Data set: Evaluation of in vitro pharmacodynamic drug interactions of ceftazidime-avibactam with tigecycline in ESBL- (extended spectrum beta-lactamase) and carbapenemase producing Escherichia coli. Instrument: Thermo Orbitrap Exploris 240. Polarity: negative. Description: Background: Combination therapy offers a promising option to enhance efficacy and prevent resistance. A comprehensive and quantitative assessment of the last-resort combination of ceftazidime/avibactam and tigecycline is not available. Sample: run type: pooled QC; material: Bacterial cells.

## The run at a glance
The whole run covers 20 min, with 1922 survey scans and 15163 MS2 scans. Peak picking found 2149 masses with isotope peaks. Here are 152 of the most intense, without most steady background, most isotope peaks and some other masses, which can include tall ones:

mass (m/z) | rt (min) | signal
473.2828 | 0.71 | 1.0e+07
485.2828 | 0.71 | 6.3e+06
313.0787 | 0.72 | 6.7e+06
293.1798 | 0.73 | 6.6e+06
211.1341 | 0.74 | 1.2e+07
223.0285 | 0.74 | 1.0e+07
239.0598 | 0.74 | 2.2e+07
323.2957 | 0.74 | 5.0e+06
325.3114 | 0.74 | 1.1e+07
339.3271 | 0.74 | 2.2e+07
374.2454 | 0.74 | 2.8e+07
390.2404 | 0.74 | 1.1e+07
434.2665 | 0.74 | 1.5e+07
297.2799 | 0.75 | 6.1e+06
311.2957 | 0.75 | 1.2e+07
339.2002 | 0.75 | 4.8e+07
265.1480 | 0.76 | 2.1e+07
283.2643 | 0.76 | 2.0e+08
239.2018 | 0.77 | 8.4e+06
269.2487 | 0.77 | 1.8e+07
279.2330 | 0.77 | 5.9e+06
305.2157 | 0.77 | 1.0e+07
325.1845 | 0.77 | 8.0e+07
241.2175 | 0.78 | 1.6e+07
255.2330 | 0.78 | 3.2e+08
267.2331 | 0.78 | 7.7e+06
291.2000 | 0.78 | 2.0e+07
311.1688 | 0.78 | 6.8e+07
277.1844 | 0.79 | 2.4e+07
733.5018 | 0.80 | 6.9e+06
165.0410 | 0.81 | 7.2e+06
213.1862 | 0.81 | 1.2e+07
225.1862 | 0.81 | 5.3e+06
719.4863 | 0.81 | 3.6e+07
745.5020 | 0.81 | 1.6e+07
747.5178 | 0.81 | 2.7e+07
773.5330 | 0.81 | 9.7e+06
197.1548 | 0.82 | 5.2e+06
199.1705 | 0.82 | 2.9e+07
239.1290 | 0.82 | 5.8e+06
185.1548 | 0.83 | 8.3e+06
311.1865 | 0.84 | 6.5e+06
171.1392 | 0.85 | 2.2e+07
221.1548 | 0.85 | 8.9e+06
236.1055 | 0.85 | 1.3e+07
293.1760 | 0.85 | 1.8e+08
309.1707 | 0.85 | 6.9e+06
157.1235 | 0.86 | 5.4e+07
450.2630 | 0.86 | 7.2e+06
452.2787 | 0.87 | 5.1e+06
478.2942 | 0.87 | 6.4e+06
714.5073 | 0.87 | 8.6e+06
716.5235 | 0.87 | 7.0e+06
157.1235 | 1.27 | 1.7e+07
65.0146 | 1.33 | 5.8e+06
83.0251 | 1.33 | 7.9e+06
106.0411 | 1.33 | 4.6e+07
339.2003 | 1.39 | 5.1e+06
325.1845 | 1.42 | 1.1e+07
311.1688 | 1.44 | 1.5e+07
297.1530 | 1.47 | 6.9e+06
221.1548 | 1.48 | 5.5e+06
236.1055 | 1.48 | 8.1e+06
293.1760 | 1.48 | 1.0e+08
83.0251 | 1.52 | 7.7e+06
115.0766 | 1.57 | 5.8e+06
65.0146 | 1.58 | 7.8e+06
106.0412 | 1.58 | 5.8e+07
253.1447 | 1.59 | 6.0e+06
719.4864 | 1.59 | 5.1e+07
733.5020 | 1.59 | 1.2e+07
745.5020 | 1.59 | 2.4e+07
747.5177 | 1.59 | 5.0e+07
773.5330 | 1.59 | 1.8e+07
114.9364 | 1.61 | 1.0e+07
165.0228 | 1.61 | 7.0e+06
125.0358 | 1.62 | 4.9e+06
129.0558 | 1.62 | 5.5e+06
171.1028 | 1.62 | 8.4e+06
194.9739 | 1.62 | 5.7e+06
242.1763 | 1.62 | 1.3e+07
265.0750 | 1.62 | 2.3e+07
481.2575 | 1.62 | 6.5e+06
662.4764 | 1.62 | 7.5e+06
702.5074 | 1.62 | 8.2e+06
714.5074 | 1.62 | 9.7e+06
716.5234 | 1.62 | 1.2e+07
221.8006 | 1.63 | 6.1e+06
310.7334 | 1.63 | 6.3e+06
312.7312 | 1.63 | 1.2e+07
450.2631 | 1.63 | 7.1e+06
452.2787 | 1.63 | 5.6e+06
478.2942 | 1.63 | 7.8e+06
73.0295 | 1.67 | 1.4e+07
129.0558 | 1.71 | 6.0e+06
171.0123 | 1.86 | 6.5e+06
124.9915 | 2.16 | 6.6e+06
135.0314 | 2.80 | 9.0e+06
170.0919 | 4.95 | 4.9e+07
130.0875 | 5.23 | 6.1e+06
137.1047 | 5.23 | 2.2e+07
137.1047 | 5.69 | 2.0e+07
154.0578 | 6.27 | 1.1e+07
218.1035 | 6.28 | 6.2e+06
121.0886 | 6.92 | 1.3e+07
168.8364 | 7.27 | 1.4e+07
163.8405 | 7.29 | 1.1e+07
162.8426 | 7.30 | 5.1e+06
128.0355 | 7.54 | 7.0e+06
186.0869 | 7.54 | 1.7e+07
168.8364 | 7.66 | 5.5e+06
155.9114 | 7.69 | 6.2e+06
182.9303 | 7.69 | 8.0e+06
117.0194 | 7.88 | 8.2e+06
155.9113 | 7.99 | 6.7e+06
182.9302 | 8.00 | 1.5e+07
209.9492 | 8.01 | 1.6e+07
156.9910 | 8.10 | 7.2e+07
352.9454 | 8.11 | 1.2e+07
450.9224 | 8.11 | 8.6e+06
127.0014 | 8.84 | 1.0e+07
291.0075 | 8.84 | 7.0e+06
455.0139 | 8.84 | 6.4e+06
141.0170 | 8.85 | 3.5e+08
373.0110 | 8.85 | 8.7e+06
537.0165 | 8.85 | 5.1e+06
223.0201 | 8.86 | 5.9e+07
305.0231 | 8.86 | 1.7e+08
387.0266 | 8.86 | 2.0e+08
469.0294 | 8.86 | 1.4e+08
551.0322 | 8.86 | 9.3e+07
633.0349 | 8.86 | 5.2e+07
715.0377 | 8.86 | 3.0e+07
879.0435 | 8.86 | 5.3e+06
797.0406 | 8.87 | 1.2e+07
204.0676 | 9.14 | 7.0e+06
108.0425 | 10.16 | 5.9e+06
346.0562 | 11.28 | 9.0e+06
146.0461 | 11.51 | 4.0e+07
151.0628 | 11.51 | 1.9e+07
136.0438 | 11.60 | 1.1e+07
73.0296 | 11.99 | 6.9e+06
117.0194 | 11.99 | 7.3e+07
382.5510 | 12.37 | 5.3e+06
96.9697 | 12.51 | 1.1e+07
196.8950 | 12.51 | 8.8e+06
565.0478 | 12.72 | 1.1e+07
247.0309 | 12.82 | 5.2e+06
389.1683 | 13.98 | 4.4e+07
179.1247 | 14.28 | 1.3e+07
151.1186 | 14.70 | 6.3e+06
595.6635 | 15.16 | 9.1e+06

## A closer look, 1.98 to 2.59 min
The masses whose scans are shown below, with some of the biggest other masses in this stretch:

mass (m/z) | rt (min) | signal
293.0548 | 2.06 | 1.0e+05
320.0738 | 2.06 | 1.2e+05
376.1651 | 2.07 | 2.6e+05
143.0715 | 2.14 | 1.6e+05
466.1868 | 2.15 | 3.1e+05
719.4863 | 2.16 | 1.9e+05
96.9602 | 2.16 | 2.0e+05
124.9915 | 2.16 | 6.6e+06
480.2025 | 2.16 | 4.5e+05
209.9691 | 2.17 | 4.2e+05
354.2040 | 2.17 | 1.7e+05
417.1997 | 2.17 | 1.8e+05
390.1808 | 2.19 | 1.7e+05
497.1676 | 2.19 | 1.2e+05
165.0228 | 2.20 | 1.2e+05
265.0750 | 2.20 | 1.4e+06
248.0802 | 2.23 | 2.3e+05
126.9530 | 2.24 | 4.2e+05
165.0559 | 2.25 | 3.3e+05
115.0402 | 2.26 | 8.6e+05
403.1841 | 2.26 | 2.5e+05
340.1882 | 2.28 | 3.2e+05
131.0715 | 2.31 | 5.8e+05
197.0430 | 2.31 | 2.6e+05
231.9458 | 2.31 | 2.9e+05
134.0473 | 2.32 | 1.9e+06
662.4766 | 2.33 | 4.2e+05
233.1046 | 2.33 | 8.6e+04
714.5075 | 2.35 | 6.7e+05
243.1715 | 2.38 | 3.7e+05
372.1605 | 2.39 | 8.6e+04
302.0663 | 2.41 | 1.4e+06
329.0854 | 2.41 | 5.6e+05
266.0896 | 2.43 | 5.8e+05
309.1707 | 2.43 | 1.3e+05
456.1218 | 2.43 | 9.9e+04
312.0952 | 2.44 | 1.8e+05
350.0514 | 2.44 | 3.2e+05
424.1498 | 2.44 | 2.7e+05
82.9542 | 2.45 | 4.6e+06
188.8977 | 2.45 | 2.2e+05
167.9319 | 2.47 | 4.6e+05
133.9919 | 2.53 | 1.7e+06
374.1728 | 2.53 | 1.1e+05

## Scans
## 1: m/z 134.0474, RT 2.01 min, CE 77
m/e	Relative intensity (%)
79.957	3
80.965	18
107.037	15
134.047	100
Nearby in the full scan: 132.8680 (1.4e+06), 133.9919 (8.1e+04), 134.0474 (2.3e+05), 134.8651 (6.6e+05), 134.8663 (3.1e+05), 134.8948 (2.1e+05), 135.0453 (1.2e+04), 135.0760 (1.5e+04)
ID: Composition C5H4N5-; not identified further.

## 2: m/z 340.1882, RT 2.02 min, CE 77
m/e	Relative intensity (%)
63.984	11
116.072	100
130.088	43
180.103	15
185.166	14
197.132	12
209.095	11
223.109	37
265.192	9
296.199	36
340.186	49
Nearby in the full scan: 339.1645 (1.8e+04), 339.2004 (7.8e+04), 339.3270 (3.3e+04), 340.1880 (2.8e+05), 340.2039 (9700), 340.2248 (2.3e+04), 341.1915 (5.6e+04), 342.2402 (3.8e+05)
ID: Composition C16H26N3O5-; not identified further.
Peak assignments: 340.186: precursor; 296.199: C15H26N3O3- loss of CO2; 265.192: C15H25N2O2- loss of CHNO3; 223.109: C11H15N2O3-; 209.095: C13H11N3-•; 185.166: C10H21N2O-; 180.103: C10H14NO2-; 130.088: C6H12NO2-; 116.072: C5H10NO2-

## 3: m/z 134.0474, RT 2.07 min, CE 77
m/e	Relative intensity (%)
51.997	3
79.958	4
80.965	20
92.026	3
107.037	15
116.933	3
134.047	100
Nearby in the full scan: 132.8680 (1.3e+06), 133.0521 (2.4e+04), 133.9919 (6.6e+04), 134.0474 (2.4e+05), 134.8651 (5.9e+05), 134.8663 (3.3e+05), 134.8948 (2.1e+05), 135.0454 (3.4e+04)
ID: Composition C5H4N5-; not identified further.

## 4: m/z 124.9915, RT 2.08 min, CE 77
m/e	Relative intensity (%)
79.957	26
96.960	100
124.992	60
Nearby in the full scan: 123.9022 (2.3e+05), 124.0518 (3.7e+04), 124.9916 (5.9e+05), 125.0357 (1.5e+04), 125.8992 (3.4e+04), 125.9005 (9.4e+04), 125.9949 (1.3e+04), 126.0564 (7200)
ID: [M-H]- of C2H6O4S, probably Ethyl sulfate, CCOS(=O)(=O)O.
Structure candidates for C2H6O4S [M-H]-, most likely first: Ethyl sulfate, CCOS(=O)(=O)O, p=0.80; not listed, p=0.20
Peak assignments: 124.992: precursor; 96.960: HO4S- hydrogen sulfate

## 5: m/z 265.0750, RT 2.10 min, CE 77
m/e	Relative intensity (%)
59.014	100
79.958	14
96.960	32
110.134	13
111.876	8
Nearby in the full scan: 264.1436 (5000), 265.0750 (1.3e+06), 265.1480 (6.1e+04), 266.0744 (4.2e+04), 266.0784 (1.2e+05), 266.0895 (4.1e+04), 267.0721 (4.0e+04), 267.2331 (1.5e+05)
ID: C10H17O6S-; most likely C10H18O6S as [M-H]-. No structure assigned. A better scan would help confirm this.
Peak assignments: 96.960: HO4S-; 59.014: C2H3O2-

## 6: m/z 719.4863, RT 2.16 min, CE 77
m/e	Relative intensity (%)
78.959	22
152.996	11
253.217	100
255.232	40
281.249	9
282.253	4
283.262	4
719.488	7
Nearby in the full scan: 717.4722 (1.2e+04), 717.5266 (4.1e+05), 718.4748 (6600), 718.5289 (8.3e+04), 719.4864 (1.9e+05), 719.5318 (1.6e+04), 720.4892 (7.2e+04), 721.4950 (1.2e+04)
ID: Lipid: PG 16:0_16:1 (C38H73O10P, [M-H]-). Chain lengths come from the fragments; sn-positions and double-bond positions are open.
Peak assignments: 719.488: precursor; 281.249: C18H33O2-; 255.232: C16H31O2-; 253.217: C16H29O2-; 152.996: C3H6O5P-; 78.959: O3P-

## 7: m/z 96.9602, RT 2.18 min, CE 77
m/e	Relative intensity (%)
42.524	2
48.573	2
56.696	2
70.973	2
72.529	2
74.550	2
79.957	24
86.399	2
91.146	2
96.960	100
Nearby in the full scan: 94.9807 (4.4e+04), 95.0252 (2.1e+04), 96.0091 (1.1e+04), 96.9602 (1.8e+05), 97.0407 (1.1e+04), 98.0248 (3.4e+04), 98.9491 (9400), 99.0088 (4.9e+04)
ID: Appears at about the same time as scan 4, which has this ion among its fragments, so it may be a piece broken off in the ion source. From this scan alone: Composition HO4S-; not identified further. May be an in-source fragment.

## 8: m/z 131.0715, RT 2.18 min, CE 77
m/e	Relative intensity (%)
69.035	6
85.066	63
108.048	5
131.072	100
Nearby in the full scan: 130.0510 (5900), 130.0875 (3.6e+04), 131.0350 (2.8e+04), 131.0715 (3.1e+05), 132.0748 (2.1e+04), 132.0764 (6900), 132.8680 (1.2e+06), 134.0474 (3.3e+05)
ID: Composition C6H11O3-; not identified further.
Peak assignments: 131.072: precursor; 85.066: C5H9O- loss of CH2O2; 69.035: C4H5O- loss of C2H6O2

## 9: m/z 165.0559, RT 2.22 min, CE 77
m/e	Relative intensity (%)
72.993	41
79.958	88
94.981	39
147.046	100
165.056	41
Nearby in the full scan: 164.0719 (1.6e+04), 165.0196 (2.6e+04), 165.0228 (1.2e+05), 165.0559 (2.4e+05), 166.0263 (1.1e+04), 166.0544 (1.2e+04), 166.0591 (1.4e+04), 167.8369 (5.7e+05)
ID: Composition C9H9O3-; not identified further.
Peak assignments: 165.056: precursor; 147.046: C9H7O2- loss of H2O; 72.993: C2HO3- loss of C7H8

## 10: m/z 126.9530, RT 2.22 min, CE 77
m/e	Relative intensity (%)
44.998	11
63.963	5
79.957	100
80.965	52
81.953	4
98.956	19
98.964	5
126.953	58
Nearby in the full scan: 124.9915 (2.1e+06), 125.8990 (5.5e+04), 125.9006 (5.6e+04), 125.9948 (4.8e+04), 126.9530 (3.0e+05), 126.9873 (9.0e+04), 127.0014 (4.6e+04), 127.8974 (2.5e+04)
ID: CH3O3S2-; most likely CH4O3S2 as [M-H]-. No structure assigned.
Structure candidates for CH4O3S2 [M-H]-, most likely first: sulfanylmethanesulfonic acid, O=S(=O)(O)CS, p=0.38; sulfosulfanylmethane, CSS(=O)(=O)O, p=0.37; not listed, p=0.25
Peak assignments: 126.953: precursor; 80.965: HO3S- loss of CH2S; 44.998: CHO2- loss of H2OS2

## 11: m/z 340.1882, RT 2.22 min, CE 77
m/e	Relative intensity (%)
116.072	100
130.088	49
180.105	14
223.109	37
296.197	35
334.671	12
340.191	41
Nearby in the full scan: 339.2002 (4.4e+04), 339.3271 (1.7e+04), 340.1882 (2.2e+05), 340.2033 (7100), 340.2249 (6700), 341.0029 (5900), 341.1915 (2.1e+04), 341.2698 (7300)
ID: Composition C16H26N3O5-; not identified further.
Peak assignments: 340.191: precursor; 296.197: C15H26N3O3- loss of CO2; 223.109: C11H15N2O3-; 130.088: C6H12NO2-; 116.072: C5H10NO2-

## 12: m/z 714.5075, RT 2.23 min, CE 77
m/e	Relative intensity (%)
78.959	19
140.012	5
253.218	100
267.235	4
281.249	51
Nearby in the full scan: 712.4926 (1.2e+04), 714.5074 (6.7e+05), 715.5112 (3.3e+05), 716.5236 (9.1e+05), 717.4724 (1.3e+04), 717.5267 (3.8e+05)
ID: Fragments are those of a phosphatidylethanolamine. Mass fits PE 16:1_18:1, C39H74NO8P, as [M-H]-.
Peak assignments: 281.249: C18H33O2-; 253.218: C16H29O2-; 140.012: C2H7NO4P-; 78.959: O3P-

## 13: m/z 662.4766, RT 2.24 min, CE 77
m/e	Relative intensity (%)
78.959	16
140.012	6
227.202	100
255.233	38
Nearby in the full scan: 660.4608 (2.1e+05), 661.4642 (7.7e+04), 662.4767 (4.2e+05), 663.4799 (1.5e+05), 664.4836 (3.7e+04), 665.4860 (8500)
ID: phosphatidylethanolamine; PE 14:0_16:0; C35H70NO8P; [M-H]-. Branching and the place of the chain on the backbone are not determined.
Peak assignments: 255.233: C16H31O2-; 227.202: C14H27O2-; 140.012: C2H7NO4P-; 78.959: O3P-

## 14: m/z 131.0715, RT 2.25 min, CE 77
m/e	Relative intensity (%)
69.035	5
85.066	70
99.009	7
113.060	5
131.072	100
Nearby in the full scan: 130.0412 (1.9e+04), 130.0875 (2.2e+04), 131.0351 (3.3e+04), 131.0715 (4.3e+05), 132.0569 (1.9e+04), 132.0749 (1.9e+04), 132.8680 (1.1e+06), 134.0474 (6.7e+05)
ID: Composition C6H11O3-; not identified further.
Peak assignments: 131.072: precursor; 113.060: C6H9O2- loss of H2O; 85.066: C5H9O- loss of CH2O2; 69.035: C4H5O- loss of C2H6O2

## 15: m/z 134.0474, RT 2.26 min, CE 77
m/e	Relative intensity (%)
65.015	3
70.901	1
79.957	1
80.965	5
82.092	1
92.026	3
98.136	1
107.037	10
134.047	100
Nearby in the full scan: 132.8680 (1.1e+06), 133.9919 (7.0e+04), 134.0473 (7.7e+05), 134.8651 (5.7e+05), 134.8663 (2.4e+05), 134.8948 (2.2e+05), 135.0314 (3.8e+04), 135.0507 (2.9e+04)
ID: [M-H]- of C5H5N5: Adenine, Nc1nc[nH]c2ncnc1-2.
Structure candidates for C5H5N5 [M-H]-, most likely first: Adenine, Nc1nc[nH]c2ncnc1-2, p=0.90; not listed, p=0.10
Peak assignments: 134.047: precursor; 107.037: C4H3N4- loss of HCN; 92.026: C4H2N3- loss of CH2N2; 65.015: C3HN2- loss of C2H3N3

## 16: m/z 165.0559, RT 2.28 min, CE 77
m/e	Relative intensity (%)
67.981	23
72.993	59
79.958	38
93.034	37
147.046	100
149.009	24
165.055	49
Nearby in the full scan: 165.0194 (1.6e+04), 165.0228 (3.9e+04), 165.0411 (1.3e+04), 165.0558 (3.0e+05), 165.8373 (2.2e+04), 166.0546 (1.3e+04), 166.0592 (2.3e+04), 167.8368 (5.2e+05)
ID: Composition C9H9O3-; not identified further.
Peak assignments: 165.055: precursor; 147.046: C9H7O2- loss of H2O; 93.034: C6H5O- loss of C3H4O2; 72.993: C2HO3- loss of C7H8

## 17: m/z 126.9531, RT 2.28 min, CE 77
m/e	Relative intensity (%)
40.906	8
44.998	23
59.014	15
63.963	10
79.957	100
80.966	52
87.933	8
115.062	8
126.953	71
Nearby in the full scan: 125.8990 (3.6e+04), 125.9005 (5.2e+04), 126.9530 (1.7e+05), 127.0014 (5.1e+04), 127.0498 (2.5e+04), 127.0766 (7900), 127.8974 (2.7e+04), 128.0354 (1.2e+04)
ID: CH3O3S2-; most likely CH4O3S2 as [M-H]-. No structure assigned.
Structure candidates for CH4O3S2 [M-H]-, most likely first: sulfanylmethanesulfonic acid, O=S(=O)(O)CS, p=0.38; sulfosulfanylmethane, CSS(=O)(=O)O, p=0.37; not listed, p=0.25
Peak assignments: 126.953: precursor; 80.966: HO3S- loss of CH2S; 44.998: CHO2- loss of H2OS2

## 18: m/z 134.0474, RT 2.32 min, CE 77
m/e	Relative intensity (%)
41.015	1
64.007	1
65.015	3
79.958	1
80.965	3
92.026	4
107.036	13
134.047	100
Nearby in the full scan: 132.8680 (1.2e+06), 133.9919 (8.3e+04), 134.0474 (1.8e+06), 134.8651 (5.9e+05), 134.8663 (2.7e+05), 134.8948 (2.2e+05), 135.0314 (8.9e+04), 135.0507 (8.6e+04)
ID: Neutral formula C5H5N5 ([M-H]-); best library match Adenine, SMILES Nc1ncnc2[nH]cnc12.
Peak assignments: 134.047: precursor; 107.036: C4H3N4- loss of HCN; 92.026: C4H2N3- loss of CH2N2; 65.015: C3HN2- loss of C2H3N3

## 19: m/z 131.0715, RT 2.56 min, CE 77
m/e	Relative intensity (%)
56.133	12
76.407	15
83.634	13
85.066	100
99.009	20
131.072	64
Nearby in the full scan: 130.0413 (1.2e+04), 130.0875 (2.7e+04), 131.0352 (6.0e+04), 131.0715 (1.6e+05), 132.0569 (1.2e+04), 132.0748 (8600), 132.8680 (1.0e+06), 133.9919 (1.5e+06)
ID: Composition C6H11O3-; not identified further.
Peak assignments: 131.072: precursor; 85.066: C5H9O- loss of CH2O2

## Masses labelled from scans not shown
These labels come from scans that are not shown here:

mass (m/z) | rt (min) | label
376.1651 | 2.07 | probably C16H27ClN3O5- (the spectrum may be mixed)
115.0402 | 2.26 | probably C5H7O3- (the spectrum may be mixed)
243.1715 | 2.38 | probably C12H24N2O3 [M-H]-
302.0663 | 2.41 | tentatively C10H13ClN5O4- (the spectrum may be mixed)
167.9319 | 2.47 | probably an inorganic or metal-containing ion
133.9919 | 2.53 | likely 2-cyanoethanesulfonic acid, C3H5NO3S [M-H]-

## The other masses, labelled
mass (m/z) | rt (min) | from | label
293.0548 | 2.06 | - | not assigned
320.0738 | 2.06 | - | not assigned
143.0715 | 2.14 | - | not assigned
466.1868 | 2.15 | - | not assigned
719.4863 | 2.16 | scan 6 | PG 16:0_16:1 or its isomer BMP, C38H73O10P [M-H]-
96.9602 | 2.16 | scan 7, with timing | HO4S-, probably an in-source fragment of the molecule that gives 124.9915 (likely Ethyl sulfate)
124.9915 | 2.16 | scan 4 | likely Ethyl sulfate, C2H6O4S [M-H]-
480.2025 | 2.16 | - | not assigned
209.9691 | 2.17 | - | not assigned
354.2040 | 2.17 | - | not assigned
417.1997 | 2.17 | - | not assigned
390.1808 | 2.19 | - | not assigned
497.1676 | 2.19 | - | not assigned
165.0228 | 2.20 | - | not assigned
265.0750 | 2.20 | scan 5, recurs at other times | probably C10H18O6S [M-H]- (perhaps background, or a peak's tail)
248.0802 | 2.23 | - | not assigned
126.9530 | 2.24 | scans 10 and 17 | probably CH4O3S2 [M-H]-
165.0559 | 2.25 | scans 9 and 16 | C9H9O3-
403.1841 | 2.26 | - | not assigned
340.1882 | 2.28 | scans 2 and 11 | C16H26N3O5-
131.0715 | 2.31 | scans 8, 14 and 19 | C6H11O3-
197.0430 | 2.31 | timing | probably [M+NO3]- of the molecule that gives 134.0473 (Adenine)
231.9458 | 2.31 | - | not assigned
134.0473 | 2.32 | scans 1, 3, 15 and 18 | Adenine, C5H5N5 [M-H]-
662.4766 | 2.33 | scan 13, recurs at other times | PE 14:0_16:0, C35H70NO8P [M-H]- (perhaps background, or a peak's tail)
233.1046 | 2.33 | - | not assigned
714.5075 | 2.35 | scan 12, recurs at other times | PE 16:1_18:1, C39H74NO8P [M-H]- (perhaps background, or a peak's tail)
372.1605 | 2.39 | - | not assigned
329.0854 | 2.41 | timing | probably [M+NO3]- of the molecule that gives 302.0663 (tentatively C10H13N5O4)
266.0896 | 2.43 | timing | probably [M-H]- of the molecule that gives 302.0663 (tentatively C10H13N5O4)
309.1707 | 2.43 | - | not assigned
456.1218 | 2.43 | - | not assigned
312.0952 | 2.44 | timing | probably [M+HCOO]- of the molecule that gives 302.0663 (tentatively C10H13N5O4)
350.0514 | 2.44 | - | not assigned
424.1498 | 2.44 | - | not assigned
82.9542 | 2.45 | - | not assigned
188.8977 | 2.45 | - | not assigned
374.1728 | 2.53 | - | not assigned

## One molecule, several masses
- At 2.16 min, 2 masses probably come from one molecule, likely Ethyl sulfate (C2H6O4S): 124.9915 [M-H]- and 96.9602 fragment.
- At 2.32 min, 2 masses probably come from one molecule, Adenine (C5H5N5): 134.0473 [M-H]- and 197.0430 [M+NO3]-.
- At 2.41 min, 4 masses probably come from one molecule, C10H13N5O4: 302.0663 [M+Cl]-, 266.0896 [M-H]-, 312.0952 [M+HCOO]- and 329.0854 [M+NO3]-.